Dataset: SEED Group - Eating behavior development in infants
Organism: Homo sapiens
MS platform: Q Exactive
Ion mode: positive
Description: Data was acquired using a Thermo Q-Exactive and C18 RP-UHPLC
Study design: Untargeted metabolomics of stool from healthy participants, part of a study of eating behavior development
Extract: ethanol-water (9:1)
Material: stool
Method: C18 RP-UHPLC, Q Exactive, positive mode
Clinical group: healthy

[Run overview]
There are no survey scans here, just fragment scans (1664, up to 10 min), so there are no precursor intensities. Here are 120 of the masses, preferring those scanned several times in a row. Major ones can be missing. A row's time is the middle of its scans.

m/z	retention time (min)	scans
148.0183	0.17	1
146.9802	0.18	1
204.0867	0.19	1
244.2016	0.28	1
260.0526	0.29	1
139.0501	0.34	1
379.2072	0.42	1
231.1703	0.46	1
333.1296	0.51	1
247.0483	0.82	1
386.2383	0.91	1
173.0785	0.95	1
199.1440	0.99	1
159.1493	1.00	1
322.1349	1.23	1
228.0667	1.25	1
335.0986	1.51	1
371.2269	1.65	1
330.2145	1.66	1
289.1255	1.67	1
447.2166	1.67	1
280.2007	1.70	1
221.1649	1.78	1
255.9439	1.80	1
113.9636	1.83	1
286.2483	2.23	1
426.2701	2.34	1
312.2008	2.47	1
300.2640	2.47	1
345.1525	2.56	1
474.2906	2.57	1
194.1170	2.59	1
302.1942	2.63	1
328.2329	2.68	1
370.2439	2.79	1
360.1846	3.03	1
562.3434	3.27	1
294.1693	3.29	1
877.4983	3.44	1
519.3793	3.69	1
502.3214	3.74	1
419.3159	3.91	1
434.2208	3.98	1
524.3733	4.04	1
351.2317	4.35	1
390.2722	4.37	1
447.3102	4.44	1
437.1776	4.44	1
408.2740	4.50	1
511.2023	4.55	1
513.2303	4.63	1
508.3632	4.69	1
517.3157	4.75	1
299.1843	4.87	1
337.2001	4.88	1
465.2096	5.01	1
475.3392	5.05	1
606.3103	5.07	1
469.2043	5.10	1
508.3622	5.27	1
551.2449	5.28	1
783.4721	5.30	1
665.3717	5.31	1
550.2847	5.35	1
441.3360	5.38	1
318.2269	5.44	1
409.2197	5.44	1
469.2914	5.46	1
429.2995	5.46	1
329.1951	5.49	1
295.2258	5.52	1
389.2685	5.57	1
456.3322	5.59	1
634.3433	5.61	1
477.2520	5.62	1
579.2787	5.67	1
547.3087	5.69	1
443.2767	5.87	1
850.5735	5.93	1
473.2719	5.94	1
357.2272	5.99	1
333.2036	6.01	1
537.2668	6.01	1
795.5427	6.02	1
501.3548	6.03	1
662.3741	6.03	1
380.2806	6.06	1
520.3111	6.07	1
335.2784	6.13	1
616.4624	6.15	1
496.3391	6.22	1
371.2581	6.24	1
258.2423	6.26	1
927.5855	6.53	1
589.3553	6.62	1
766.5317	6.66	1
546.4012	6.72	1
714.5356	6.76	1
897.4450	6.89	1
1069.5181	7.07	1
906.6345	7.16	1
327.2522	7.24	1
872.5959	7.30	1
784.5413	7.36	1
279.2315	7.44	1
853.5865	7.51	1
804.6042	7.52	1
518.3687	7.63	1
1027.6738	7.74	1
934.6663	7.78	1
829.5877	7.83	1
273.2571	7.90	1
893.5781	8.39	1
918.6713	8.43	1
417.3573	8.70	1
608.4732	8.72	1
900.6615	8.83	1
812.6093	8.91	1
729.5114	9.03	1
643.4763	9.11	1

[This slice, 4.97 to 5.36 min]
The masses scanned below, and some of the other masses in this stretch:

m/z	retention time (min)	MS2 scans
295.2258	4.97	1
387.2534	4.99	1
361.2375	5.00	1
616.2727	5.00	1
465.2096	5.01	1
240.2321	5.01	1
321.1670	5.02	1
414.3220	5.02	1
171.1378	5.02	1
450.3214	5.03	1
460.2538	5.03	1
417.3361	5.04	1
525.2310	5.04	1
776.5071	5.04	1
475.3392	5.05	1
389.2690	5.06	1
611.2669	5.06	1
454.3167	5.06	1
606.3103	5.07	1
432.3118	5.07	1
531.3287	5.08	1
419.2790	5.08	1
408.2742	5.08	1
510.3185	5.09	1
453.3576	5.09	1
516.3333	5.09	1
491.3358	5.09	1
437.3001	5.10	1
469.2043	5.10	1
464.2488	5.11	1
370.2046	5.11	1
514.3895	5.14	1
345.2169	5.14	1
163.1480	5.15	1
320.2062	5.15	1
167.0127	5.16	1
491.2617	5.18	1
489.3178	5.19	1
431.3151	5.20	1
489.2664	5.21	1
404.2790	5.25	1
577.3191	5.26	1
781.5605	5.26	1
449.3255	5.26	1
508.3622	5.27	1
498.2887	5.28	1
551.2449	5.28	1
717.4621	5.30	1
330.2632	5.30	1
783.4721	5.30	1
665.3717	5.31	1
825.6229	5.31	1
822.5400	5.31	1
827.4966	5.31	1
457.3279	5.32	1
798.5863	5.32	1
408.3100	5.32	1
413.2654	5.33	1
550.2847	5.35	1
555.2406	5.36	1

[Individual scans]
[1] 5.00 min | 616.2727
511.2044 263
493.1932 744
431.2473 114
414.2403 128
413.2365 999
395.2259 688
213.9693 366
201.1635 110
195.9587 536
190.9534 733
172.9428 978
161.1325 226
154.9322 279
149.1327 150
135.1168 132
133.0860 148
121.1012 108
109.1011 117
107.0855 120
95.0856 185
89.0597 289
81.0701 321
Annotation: By mass alone: 161.1325 C12H17+, 149.1327 C11H17+, 135.1168 C10H15+, 121.1012 C9H13+, 109.1011 C8H13+, 107.0855 C8H11+, 95.0856 C7H11+, 89.0597 C4H9O2+, 81.0701 C6H9+. Formula: undetermined. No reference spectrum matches.

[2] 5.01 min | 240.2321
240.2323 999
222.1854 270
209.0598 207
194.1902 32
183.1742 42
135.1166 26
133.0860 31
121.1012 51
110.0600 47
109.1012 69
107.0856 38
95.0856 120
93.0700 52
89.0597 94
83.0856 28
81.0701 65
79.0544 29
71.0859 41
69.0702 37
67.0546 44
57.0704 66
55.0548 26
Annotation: Ion formula probably C15H30NO+. May be an in-source fragment.
Peak formulas, by exact mass: m/z 240.2323 C15H30NO+ precursor; m/z 194.1902 C13H24N+ (C2H6O lost); m/z 183.1742 C12H23O+ (C3H7N lost); m/z 121.1012 C9H13+; m/z 109.1012 C8H13+; m/z 107.0856 C8H11+; m/z 95.0856 C7H11+; m/z 93.0700 C7H9+; m/z 83.0856 C6H11+; m/z 81.0701 C6H9+; m/z 79.0544 C6H7+; m/z 71.0859 C5H11+; m/z 69.0702 C5H9+; m/z 67.0546 C5H7+; m/z 57.0704 C4H9+; m/z 55.0548 C4H7+

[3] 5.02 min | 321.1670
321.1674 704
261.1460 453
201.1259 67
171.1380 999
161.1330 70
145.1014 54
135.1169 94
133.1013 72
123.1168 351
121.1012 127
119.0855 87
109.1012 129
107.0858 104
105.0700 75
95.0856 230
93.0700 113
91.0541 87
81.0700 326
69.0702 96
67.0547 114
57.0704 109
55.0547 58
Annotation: Likely formula C16H26O5 ([M+Na]+, ion C16H26NaO5+).
Peak formulas, by exact mass: m/z 321.1674 C16H26NaO5+ precursor; m/z 261.1460 C14H22NaO3+ (C2H4O2 lost); m/z 201.1259 C12H18NaO+; m/z 171.1380 C10H19O2+; m/z 161.1330 C12H17+; m/z 145.1014 C11H13+; m/z 135.1169 C10H15+; m/z 123.1168 C9H15+; m/z 121.1012 C9H13+; m/z 119.0855 C9H11+; m/z 109.1012 C8H13+; m/z 107.0858 C8H11+; m/z 105.0700 C8H9+; m/z 95.0856 C7H11+; m/z 93.0700 C7H9+; m/z 91.0541 C7H7+; m/z 81.0700 C6H9+; m/z 69.0702 C5H9+; m/z 67.0547 C5H7+; m/z 57.0704 C4H9+; m/z 55.0547 C4H7+

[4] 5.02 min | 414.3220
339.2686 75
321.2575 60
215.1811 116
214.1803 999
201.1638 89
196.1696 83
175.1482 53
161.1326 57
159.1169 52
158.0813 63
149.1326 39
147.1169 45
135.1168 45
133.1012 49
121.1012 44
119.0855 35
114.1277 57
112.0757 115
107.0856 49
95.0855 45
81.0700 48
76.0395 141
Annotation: Likely formula C23H43NO5 ([M+H]+, ion C23H44NO5+). This scan alone may not settle the call.
Peak formulas, by exact mass: m/z 214.1803 C12H24NO2+; m/z 201.1638 C15H21+; m/z 196.1696 C12H22NO+; m/z 175.1482 C13H19+; m/z 161.1326 C12H17+; m/z 159.1169 C12H15+; m/z 158.0813 C7H12NO3+; m/z 147.1169 C11H15+; m/z 135.1168 C10H15+; m/z 121.1012 C9H13+; m/z 114.1277 C7H16N+; m/z 112.0757 C6H10NO+; m/z 107.0856 C8H11+; m/z 95.0855 C7H11+; m/z 81.0700 C6H9+; m/z 76.0395 C2H6NO2+

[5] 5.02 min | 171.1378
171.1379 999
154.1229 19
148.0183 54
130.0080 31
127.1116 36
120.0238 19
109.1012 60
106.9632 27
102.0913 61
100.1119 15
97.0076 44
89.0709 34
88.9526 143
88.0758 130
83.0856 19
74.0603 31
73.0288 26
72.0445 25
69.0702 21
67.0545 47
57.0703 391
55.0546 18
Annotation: The ion is C10H19O2+.
Peak formulas, by exact mass: m/z 171.1379 C10H19O2+ precursor; m/z 127.1116 C8H15O+ (C2H4O lost); m/z 109.1012 C8H13+ (C2H6O2 lost); m/z 83.0856 C6H11+ (C4H8O2 lost); m/z 73.0288 C3H5O2+ (C7H14 lost); m/z 69.0702 C5H9+; m/z 67.0545 C5H7+; m/z 57.0703 C4H9+; m/z 55.0546 C4H7+

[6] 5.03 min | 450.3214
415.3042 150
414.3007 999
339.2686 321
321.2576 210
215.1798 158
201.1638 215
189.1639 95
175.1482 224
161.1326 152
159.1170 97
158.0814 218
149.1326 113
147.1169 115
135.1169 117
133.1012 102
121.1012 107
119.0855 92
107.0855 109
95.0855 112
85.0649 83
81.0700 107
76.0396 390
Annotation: [M+H]+ of Glycoursodeoxycholic acid (C26H43NO5); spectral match. OC1CC2CC(O)CCC2(C)C2CCC3(C)C(C(C)CCC(=O)NCC(=O)O)CCC3C12 Alternative with the same formula: glycodeoxycholic acid (CC(CCC(=O)NCC(=O)O)C1CCC2C3CCC4CC(O)CCC4(C)C3CC(O)C12C). Compound class: Lipids and lipid-like molecules > Steroids and steroid derivatives.
Peak formulas, by exact mass: m/z 414.3007 C26H40NO3+ (2 H2O lost); m/z 339.2686 C24H35O+; m/z 321.2576 C24H33+; m/z 215.1798 C16H23+; m/z 201.1638 C15H21+; m/z 189.1639 C14H21+; m/z 175.1482 C13H19+; m/z 161.1326 C12H17+; m/z 159.1170 C12H15+; m/z 158.0814 C7H12NO3+; m/z 149.1326 C11H17+; m/z 147.1169 C11H15+; m/z 135.1169 C10H15+; m/z 121.1012 C9H13+; m/z 119.0855 C9H11+; m/z 107.0855 C8H11+; m/z 95.0855 C7H11+; m/z 85.0649 C5H9O+; m/z 81.0700 C6H9+; m/z 76.0396 C2H6NO2+

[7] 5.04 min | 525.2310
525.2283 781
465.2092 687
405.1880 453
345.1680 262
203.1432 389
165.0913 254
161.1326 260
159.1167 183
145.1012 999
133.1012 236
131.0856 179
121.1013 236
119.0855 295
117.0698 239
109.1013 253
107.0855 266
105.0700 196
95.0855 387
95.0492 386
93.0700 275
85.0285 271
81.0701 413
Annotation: Likely formula C24H38O11 ([M+Na]+, ion C24H38NaO11+).
Peak formulas, by exact mass: m/z 525.2283 C24H38NaO11+ precursor; m/z 465.2092 C22H34NaO9+ (C2H4O2 lost); m/z 405.1880 C20H30NaO7+; m/z 345.1680 C18H26NaO5+; m/z 203.1432 C14H19O+; m/z 165.0913 C10H13O2+; m/z 161.1326 C12H17+; m/z 159.1167 C12H15+; m/z 145.1012 C11H13+; m/z 131.0856 C10H11+; m/z 121.1013 C9H13+; m/z 119.0855 C9H11+; m/z 117.0698 C9H9+; m/z 109.1013 C8H13+; m/z 107.0855 C8H11+; m/z 105.0700 C8H9+; m/z 95.0855 C7H11+; m/z 95.0492 C6H7O+; m/z 93.0700 C7H9+; m/z 85.0285 C4H5O2+; m/z 81.0701 C6H9+

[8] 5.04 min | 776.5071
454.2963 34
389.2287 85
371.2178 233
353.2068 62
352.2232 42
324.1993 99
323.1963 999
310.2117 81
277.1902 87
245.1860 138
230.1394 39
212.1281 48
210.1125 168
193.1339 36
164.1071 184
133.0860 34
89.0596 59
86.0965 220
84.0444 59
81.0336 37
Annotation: By mass alone: 164.1071 C10H14NO+, 89.0596 C4H9O2+, 86.0965 C5H12N+, 84.0444 C4H6NO+. Formula: undetermined. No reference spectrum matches.

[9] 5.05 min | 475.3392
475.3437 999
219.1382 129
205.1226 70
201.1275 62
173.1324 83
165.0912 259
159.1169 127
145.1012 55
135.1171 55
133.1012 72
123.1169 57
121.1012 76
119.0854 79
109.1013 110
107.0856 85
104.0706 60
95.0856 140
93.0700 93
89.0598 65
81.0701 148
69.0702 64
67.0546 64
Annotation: By mass alone: 173.1324 C13H17+, 159.1169 C12H15+, 145.1012 C11H13+, 135.1171 C10H15+, 123.1169 C9H15+, 121.1012 C9H13+, 119.0854 C9H11+, 109.1013 C8H13+, 107.0856 C8H11+, 104.0706 C4H10NO2+, 95.0856 C7H11+, 93.0700 C7H9+, 89.0598 C4H9O2+, 81.0701 C6H9+, 69.0702 C5H9+, 67.0546 C5H7+. Formula: undetermined. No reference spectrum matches.

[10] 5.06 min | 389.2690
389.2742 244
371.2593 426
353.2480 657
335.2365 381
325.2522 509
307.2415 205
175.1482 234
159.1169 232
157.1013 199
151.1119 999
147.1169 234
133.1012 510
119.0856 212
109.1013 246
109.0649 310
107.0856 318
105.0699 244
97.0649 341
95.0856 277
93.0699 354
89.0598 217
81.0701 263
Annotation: Level 3: related to the [M+H]+ ion of 9-acetyl-17-hydroxy-10,14-dimethyl-20-oxahexacyclo[11.9.0.0<2,10>.0<4,9>.0<14, 19>.0<19,21>]docosane, CC(=O)C12CCCCC1CC1C3CC4OC45CC(O)CCC5(C)C3CCC12C, with +O -CH2 (+1.9793 Da). Formula C24H36O4, [M+H]+. The link is tentative.
Peak formulas, by exact mass: m/z 371.2593 C24H35O3+ (H2O lost); m/z 353.2480 C24H33O2+ (2 H2O lost); m/z 335.2365 C24H31O+ (3 H2O lost); m/z 325.2522 C23H33O+ (CH2O2 + H2O lost); m/z 307.2415 C23H31+; m/z 175.1482 C13H19+; m/z 159.1169 C12H15+; m/z 157.1013 C12H13+; m/z 151.1119 C10H15O+; m/z 147.1169 C11H15+; m/z 119.0856 C9H11+; m/z 109.1013 C8H13+; m/z 109.0649 C7H9O+; m/z 107.0856 C8H11+; m/z 105.0699 C8H9+; m/z 97.0649 C6H9O+; m/z 95.0856 C7H11+; m/z 93.0699 C7H9+; m/z 81.0701 C6H9+

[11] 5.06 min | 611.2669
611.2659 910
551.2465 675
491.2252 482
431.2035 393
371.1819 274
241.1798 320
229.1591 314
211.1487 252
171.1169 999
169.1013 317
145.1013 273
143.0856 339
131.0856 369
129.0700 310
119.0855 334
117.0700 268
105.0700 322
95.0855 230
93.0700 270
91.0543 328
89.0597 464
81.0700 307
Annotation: Ion formula probably C28H44NaO13+.
Peak formulas, by exact mass: m/z 611.2659 C28H44NaO13+ precursor; m/z 551.2465 C26H40NaO11+ (C2H4O2 lost); m/z 431.2035 C22H32NaO7+; m/z 371.1819 C20H28NaO5+; m/z 241.1798 C14H25O3+; m/z 229.1591 C16H21O+; m/z 211.1487 C16H19+; m/z 171.1169 C13H15+; m/z 169.1013 C13H13+; m/z 145.1013 C11H13+; m/z 143.0856 C11H11+; m/z 131.0856 C10H11+; m/z 129.0700 C10H9+; m/z 119.0855 C9H11+; m/z 117.0700 C9H9+; m/z 105.0700 C8H9+; m/z 95.0855 C7H11+; m/z 93.0700 C7H9+; m/z 91.0543 C7H7+; m/z 89.0597 C4H9O2+; m/z 81.0700 C6H9+

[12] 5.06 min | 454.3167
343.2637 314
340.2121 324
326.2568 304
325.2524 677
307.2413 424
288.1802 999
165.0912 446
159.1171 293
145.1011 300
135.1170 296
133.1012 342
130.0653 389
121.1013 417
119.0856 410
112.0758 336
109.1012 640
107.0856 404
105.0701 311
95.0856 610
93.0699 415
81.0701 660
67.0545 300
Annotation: Ion formula probably C25H44NO6+.
Peak formulas, by exact mass: m/z 343.2637 C23H35O2+; m/z 340.2121 C18H30NO5+; m/z 325.2524 C23H33O+; m/z 307.2413 C23H31+; m/z 288.1802 C14H26NO5+; m/z 165.0912 C10H13O2+; m/z 159.1171 C12H15+; m/z 145.1011 C11H13+; m/z 135.1170 C10H15+; m/z 130.0653 C9H8N+; m/z 121.1013 C9H13+; m/z 119.0856 C9H11+; m/z 112.0758 C6H10NO+; m/z 109.1012 C8H13+; m/z 107.0856 C8H11+; m/z 105.0701 C8H9+; m/z 95.0856 C7H11+; m/z 93.0699 C7H9+; m/z 81.0701 C6H9+; m/z 67.0545 C5H7+

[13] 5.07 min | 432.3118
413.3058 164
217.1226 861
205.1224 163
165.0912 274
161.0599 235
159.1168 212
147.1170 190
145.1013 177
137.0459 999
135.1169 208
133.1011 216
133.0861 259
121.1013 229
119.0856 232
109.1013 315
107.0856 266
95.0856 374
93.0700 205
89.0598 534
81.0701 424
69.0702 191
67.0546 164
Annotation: Appears at about the same time as scan 6, and the two masses fit one molecule, C26H43NO5, as [M+H]+ there and [M+H-H2O]+ here. The ion is then C26H42NO4+.
Peak formulas, by exact mass: m/z 217.1226 C14H17O2+; m/z 205.1224 C13H17O2+; m/z 165.0912 C10H13O2+; m/z 161.0599 C10H9O2+; m/z 159.1168 C12H15+; m/z 147.1170 C11H15+; m/z 145.1013 C11H13+; m/z 135.1169 C10H15+; m/z 121.1013 C9H13+; m/z 119.0856 C9H11+; m/z 109.1013 C8H13+; m/z 107.0856 C8H11+; m/z 95.0856 C7H11+; m/z 93.0700 C7H9+; m/z 81.0701 C6H9+; m/z 69.0702 C5H9+; m/z 67.0546 C5H7+

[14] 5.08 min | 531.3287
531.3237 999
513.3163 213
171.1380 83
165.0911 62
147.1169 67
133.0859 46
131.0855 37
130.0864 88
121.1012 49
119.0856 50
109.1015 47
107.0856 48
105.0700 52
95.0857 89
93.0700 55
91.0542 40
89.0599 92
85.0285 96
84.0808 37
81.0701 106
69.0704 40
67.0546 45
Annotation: By mass alone: 171.1380 C10H19O2+, 147.1169 C11H15+, 131.0855 C10H11+, 130.0864 C6H12NO2+, 121.1012 C9H13+, 119.0856 C9H11+, 109.1015 C8H13+, 107.0856 C8H11+, 105.0700 C8H9+, 95.0857 C7H11+, 93.0700 C7H9+, 91.0542 C7H7+, 89.0599 C4H9O2+, 85.0285 C4H5O2+, 84.0808 C5H10N+, 81.0701 C6H9+, 69.0704 C5H9+, 67.0546 C5H7+. Tentative formulas, best first: C26H47N2O9+ 0.18. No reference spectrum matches.

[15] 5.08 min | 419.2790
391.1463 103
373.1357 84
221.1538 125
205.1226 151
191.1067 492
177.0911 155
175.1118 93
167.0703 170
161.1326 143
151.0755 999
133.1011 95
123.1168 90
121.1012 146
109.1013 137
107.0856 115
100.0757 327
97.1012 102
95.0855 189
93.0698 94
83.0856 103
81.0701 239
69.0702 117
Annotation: The ion is C25H39O5+.
Peak formulas, by exact mass: m/z 221.1538 C14H21O2+; m/z 205.1226 C13H17O2+; m/z 191.1067 C12H15O2+; m/z 177.0911 C11H13O2+; m/z 175.1118 C12H15O+; m/z 167.0703 C9H11O3+; m/z 161.1326 C12H17+; m/z 151.0755 C9H11O2+; m/z 123.1168 C9H15+; m/z 121.1012 C9H13+; m/z 109.1013 C8H13+; m/z 107.0856 C8H11+; m/z 97.1012 C7H13+; m/z 95.0855 C7H11+; m/z 93.0698 C7H9+; m/z 83.0856 C6H11+; m/z 81.0701 C6H9+; m/z 69.0702 C5H9+

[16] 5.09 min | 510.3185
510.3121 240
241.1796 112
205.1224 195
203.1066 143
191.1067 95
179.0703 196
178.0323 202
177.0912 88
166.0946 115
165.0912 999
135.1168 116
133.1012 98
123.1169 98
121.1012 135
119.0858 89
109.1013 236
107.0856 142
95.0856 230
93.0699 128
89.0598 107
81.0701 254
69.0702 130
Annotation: Likely formula C29H45NO5 ([M+Na]+, ion C29H45NNaO5+). Class: Steroids and steroid derivatives. Another ion of the same compound would help confirm this.
Peak formulas, by exact mass: m/z 241.1796 C14H25O3+; m/z 205.1224 C13H17O2+; m/z 203.1066 C13H15O2+; m/z 191.1067 C12H15O2+; m/z 179.0703 C10H11O3+; m/z 177.0912 C11H13O2+; m/z 165.0912 C10H13O2+; m/z 135.1168 C10H15+; m/z 123.1169 C9H15+; m/z 121.1012 C9H13+; m/z 119.0858 C9H11+; m/z 109.1013 C8H13+; m/z 107.0856 C8H11+; m/z 95.0856 C7H11+; m/z 93.0699 C7H9+; m/z 81.0701 C6H9+; m/z 69.0702 C5H9+

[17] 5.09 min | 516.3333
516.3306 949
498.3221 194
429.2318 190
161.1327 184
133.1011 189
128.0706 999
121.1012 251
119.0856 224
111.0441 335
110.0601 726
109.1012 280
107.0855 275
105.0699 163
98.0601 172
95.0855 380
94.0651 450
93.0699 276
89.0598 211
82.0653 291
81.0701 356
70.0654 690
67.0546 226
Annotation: Ion formula probably C30H46NO6+. This scan alone may not settle the call.
Peak formulas, by exact mass: m/z 516.3306 C30H46NO6+ precursor; m/z 498.3221 C30H44NO5+ (H2O lost); m/z 161.1327 C12H17+; m/z 128.0706 C6H10NO2+; m/z 121.1012 C9H13+; m/z 119.0856 C9H11+; m/z 111.0441 C6H7O2+; m/z 110.0601 C6H8NO+; m/z 109.1012 C8H13+; m/z 107.0855 C8H11+; m/z 105.0699 C8H9+; m/z 98.0601 C5H8NO+; m/z 95.0855 C7H11+; m/z 94.0651 C6H8N+; m/z 93.0699 C7H9+; m/z 82.0653 C5H8N+; m/z 81.0701 C6H9+; m/z 70.0654 C4H8N+; m/z 67.0546 C5H7+

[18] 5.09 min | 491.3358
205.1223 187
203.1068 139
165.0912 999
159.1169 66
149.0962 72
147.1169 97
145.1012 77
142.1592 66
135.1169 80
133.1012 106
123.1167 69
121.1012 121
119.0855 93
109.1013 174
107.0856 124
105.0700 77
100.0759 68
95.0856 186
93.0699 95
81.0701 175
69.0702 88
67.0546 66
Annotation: The ion is C29H47O6+. Another ion of the same compound would help confirm this.
Peak formulas, by exact mass: m/z 205.1223 C13H17O2+; m/z 203.1068 C13H15O2+; m/z 165.0912 C10H13O2+; m/z 159.1169 C12H15+; m/z 149.0962 C10H13O+; m/z 147.1169 C11H15+; m/z 145.1012 C11H13+; m/z 135.1169 C10H15+; m/z 123.1167 C9H15+; m/z 121.1012 C9H13+; m/z 119.0855 C9H11+; m/z 109.1013 C8H13+; m/z 107.0856 C8H11+; m/z 105.0700 C8H9+; m/z 95.0856 C7H11+; m/z 93.0699 C7H9+; m/z 81.0701 C6H9+; m/z 69.0702 C5H9+; m/z 67.0546 C5H7+

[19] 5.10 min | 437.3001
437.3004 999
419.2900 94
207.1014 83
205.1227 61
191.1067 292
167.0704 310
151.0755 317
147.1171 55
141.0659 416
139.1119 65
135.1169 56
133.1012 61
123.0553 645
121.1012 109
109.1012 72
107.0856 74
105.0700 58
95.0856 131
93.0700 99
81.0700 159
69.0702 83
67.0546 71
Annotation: Ion C24H41N2O5+; neutral C24H40N2O5, RDBE 6; structure open.
Peak formulas, by exact mass: m/z 437.3004 C24H41N2O5+ precursor; m/z 419.2900 C24H39N2O4+ (H2O lost); m/z 207.1014 C12H15O3+; m/z 205.1227 C13H17O2+; m/z 191.1067 C12H15O2+; m/z 167.0704 C9H11O3+; m/z 151.0755 C9H11O2+; m/z 147.1171 C11H15+; m/z 141.0659 C6H9N2O2+; m/z 139.1119 C9H15O+; m/z 135.1169 C10H15+; m/z 123.0553 C6H7N2O+; m/z 121.1012 C9H13+; m/z 109.1012 C8H13+; m/z 107.0856 C8H11+; m/z 105.0700 C8H9+; m/z 95.0856 C7H11+; m/z 93.0700 C7H9+; m/z 81.0700 C6H9+; m/z 69.0702 C5H9+; m/z 67.0546 C5H7+

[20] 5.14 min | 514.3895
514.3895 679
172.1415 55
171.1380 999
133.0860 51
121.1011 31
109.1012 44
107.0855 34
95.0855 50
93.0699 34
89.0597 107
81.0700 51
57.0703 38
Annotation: Ion formula probably C32H52NO4+. This scan alone may not settle the call.
Peak formulas, by exact mass: m/z 514.3895 C32H52NO4+ precursor; m/z 171.1380 C10H19O2+; m/z 109.1012 C8H13+; m/z 95.0855 C7H11+; m/z 81.0700 C6H9+

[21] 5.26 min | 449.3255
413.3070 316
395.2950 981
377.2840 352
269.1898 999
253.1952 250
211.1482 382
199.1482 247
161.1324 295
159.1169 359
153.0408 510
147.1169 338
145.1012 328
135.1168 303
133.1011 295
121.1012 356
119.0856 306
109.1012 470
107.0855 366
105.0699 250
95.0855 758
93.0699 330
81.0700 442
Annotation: The ion is C27H45O5+.
Peak formulas, by exact mass: m/z 413.3070 C27H41O3+ (2 H2O lost); m/z 395.2950 C27H39O2+ (3 H2O lost); m/z 377.2840 C27H37O+; m/z 211.1482 C16H19+; m/z 199.1482 C15H19+; m/z 161.1324 C12H17+; m/z 159.1169 C12H15+; m/z 147.1169 C11H15+; m/z 145.1012 C11H13+; m/z 135.1168 C10H15+; m/z 121.1012 C9H13+; m/z 119.0856 C9H11+; m/z 109.1012 C8H13+; m/z 107.0855 C8H11+; m/z 105.0699 C8H9+; m/z 95.0855 C7H11+; m/z 93.0699 C7H9+; m/z 81.0700 C6H9+

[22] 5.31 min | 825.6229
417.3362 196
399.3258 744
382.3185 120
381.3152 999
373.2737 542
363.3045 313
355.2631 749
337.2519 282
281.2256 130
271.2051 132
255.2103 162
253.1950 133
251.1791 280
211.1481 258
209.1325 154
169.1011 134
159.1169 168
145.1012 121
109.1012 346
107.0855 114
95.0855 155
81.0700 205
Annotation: By mass alone: 169.1011 C13H13+, 159.1169 C12H15+, 145.1012 C11H13+, 109.1012 C8H13+, 107.0855 C8H11+, 95.0855 C7H11+, 81.0700 C6H9+. Formula: undetermined. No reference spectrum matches.

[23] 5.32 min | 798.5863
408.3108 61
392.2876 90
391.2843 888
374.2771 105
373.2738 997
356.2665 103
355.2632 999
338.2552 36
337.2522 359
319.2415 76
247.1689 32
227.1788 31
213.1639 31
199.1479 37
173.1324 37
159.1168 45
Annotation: Ion formula probably C48H80NO8+. Another ion of the same compound would help confirm this.
Peak formulas, by exact mass: m/z 408.3108 C24H42NO4+; m/z 391.2843 C24H39O4+; m/z 373.2738 C24H37O3+; m/z 355.2632 C24H35O2+; m/z 337.2522 C24H33O+; m/z 319.2415 C24H31+; m/z 159.1168 C12H15+

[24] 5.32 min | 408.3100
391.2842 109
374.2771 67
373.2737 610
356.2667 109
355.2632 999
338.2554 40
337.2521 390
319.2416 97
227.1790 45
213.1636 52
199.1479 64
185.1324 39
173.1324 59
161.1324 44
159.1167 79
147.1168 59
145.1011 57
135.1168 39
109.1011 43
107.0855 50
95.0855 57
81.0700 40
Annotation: Tentatively 7alpha-hydroxy-3-oxo-5beta-cholan-24-oate, CC(CCC(=O)O)C1CCC2C3C(O)CC4CC(=O)CCC4(C)C3CCC12C or a related isomer (C24H38O4, [M+NH4]+).
Peak formulas, by exact mass: m/z 391.2842 C24H39O4+ (NH3 lost); m/z 373.2737 C24H37O3+ (H2O + NH3 lost); m/z 355.2632 C24H35O2+ (2 H2O + NH3 lost); m/z 337.2521 C24H33O+; m/z 319.2416 C24H31+; m/z 213.1636 C16H21+; m/z 199.1479 C15H19+; m/z 173.1324 C13H17+; m/z 161.1324 C12H17+; m/z 159.1167 C12H15+; m/z 147.1168 C11H15+; m/z 145.1011 C11H13+; m/z 109.1011 C8H13+; m/z 107.0855 C8H11+; m/z 95.0855 C7H11+; m/z 81.0700 C6H9+

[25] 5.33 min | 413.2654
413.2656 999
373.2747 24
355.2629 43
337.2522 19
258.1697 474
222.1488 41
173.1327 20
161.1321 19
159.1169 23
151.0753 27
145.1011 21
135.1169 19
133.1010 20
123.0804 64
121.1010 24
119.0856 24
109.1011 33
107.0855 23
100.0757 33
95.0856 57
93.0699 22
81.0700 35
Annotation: Elutes with scan 24, and the two masses fit one molecule, C24H38O4, as [M+NH4]+ there and [M+Na]+ here. That would make the ion C24H38NaO4+.

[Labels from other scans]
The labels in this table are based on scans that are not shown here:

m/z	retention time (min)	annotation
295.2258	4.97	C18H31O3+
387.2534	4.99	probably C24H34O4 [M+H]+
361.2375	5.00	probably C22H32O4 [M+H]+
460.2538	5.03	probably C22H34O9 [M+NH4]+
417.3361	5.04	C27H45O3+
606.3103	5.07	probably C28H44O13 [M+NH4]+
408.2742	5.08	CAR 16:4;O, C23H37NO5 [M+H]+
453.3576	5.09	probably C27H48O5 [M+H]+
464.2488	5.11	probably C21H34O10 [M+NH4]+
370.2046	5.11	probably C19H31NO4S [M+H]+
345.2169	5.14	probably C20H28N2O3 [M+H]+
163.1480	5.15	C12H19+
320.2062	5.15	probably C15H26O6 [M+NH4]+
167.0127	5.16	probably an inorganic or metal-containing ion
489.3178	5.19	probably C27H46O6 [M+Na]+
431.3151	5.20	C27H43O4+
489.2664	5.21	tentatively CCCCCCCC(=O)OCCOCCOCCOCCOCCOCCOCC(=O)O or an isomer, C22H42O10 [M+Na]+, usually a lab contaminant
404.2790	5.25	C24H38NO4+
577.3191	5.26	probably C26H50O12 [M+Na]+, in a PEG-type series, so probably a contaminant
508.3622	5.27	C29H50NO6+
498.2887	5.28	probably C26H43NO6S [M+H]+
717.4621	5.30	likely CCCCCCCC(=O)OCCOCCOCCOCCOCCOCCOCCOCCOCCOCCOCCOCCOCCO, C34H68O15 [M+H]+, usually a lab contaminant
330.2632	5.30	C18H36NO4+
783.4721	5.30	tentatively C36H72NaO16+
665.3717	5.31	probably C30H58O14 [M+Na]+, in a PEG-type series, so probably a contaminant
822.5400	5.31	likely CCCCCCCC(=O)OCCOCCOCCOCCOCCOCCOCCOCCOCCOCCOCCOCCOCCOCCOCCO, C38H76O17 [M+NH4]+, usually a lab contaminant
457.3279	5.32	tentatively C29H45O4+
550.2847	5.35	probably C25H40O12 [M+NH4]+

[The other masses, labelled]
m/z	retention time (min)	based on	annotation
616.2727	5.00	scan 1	no label
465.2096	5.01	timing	probably [M+Na]+ of the molecule that gives 460.2538 (C22H34O9)
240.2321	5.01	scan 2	tentatively C15H30NO+
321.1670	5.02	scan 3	probably C16H26O5 [M+Na]+
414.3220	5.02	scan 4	probably C23H43NO5 [M+H]+
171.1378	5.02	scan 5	C10H19O2+
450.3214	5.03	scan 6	putatively Glycoursodeoxycholic acid or an isomer, C26H43NO5 [M+H]+
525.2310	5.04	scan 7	probably C24H38O11 [M+Na]+
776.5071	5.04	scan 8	no label
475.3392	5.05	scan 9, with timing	probably [M+Na]+ of the molecule that gives 453.3576 (C27H48O5)
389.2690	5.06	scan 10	probably C24H36O4 [M+H]+
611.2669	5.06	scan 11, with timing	probably [M+Na]+ of the molecule that gives 606.3103 (C28H44O13)
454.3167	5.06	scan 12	tentatively C25H44NO6+
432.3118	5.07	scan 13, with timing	probably [M+H-H2O]+ of the molecule that gives 450.3214 (putatively Glycoursodeoxycholic acid or an isomer)
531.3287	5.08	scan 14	no label
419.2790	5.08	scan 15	C25H39O5+
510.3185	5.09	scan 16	probably C29H45NO5 [M+Na]+
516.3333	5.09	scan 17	tentatively C30H46NO6+
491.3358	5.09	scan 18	probably C29H47O6+
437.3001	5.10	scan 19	C24H41N2O5+
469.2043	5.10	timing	probably [M+Na]+ of the molecule that gives 464.2488 (C21H34O10)
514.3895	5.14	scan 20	tentatively C32H52NO4+
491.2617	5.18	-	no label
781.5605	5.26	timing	probably [2M+H]+ of the molecule that gives 408.3100 (tentatively 7alpha-hydroxy-3-oxo-5beta-cholan-24-oate or an isomer)
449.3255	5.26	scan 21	C27H45O5+
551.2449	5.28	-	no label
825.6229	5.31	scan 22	no label
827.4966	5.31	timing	probably [M+Na]+ of the molecule that gives 822.5400 (C38H76O17), usually a lab contaminant
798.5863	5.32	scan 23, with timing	probably [2M+NH4]+ of the molecule that gives 408.3100 (tentatively 7alpha-hydroxy-3-oxo-5beta-cholan-24-oate or an isomer)
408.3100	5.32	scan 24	tentatively 7alpha-hydroxy-3-oxo-5beta-cholan-24-oate or an isomer, C24H38O4 [M+NH4]+
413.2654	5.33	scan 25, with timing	probably [M+Na]+ of the molecule that gives 408.3100 (tentatively 7alpha-hydroxy-3-oxo-5beta-cholan-24-oate or an isomer)
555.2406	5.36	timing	probably [M+Na]+ of the molecule that gives 550.2847 (C25H40O12)

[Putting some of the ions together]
- At 5.03 min, 2 masses probably come from one molecule, putatively Glycoursodeoxycholic acid or an isomer (C26H43NO5): 450.3214 [M+H]+ and 432.3118 [M+H-H2O]+.
- At 5.03 min, 2 masses probably come from one molecule, C22H34O9: 460.2538 [M+NH4]+ and 465.2096 [M+Na]+.
- At 5.07 min, 2 masses probably come from one molecule, C28H44O13: 606.3103 [M+NH4]+ and 611.2669 [M+Na]+.
- At 5.09 min, 2 masses probably come from one molecule, C27H48O5: 453.3576 [M+H]+ and 475.3392 [M+Na]+.
- At 5.11 min, 2 masses probably come from one molecule, C21H34O10: 464.2488 [M+NH4]+ and 469.2043 [M+Na]+.
- At 5.31 min, 2 masses probably come from one molecule, likely CCCCCCCC(=O)OCCOCCOCCOCCOCCOCCOCCOCCOCCOCCOCCOCCOCCOCCOCCO (C38H76O17), usually a lab contaminant: 822.5400 [M+NH4]+ and 827.4966 [M+Na]+.
- At 5.32 min, 4 masses probably come from one molecule, tentatively 7alpha-hydroxy-3-oxo-5beta-cholan-24-oate or an isomer (C24H38O4): 408.3100 [M+NH4]+, 413.2654 [M+Na]+, 781.5605 [2M+H]+ and 798.5863 [2M+NH4]+.
- At 5.35 min, 2 masses probably come from one molecule, C25H40O12: 550.2847 [M+NH4]+ and 555.2406 [M+Na]+.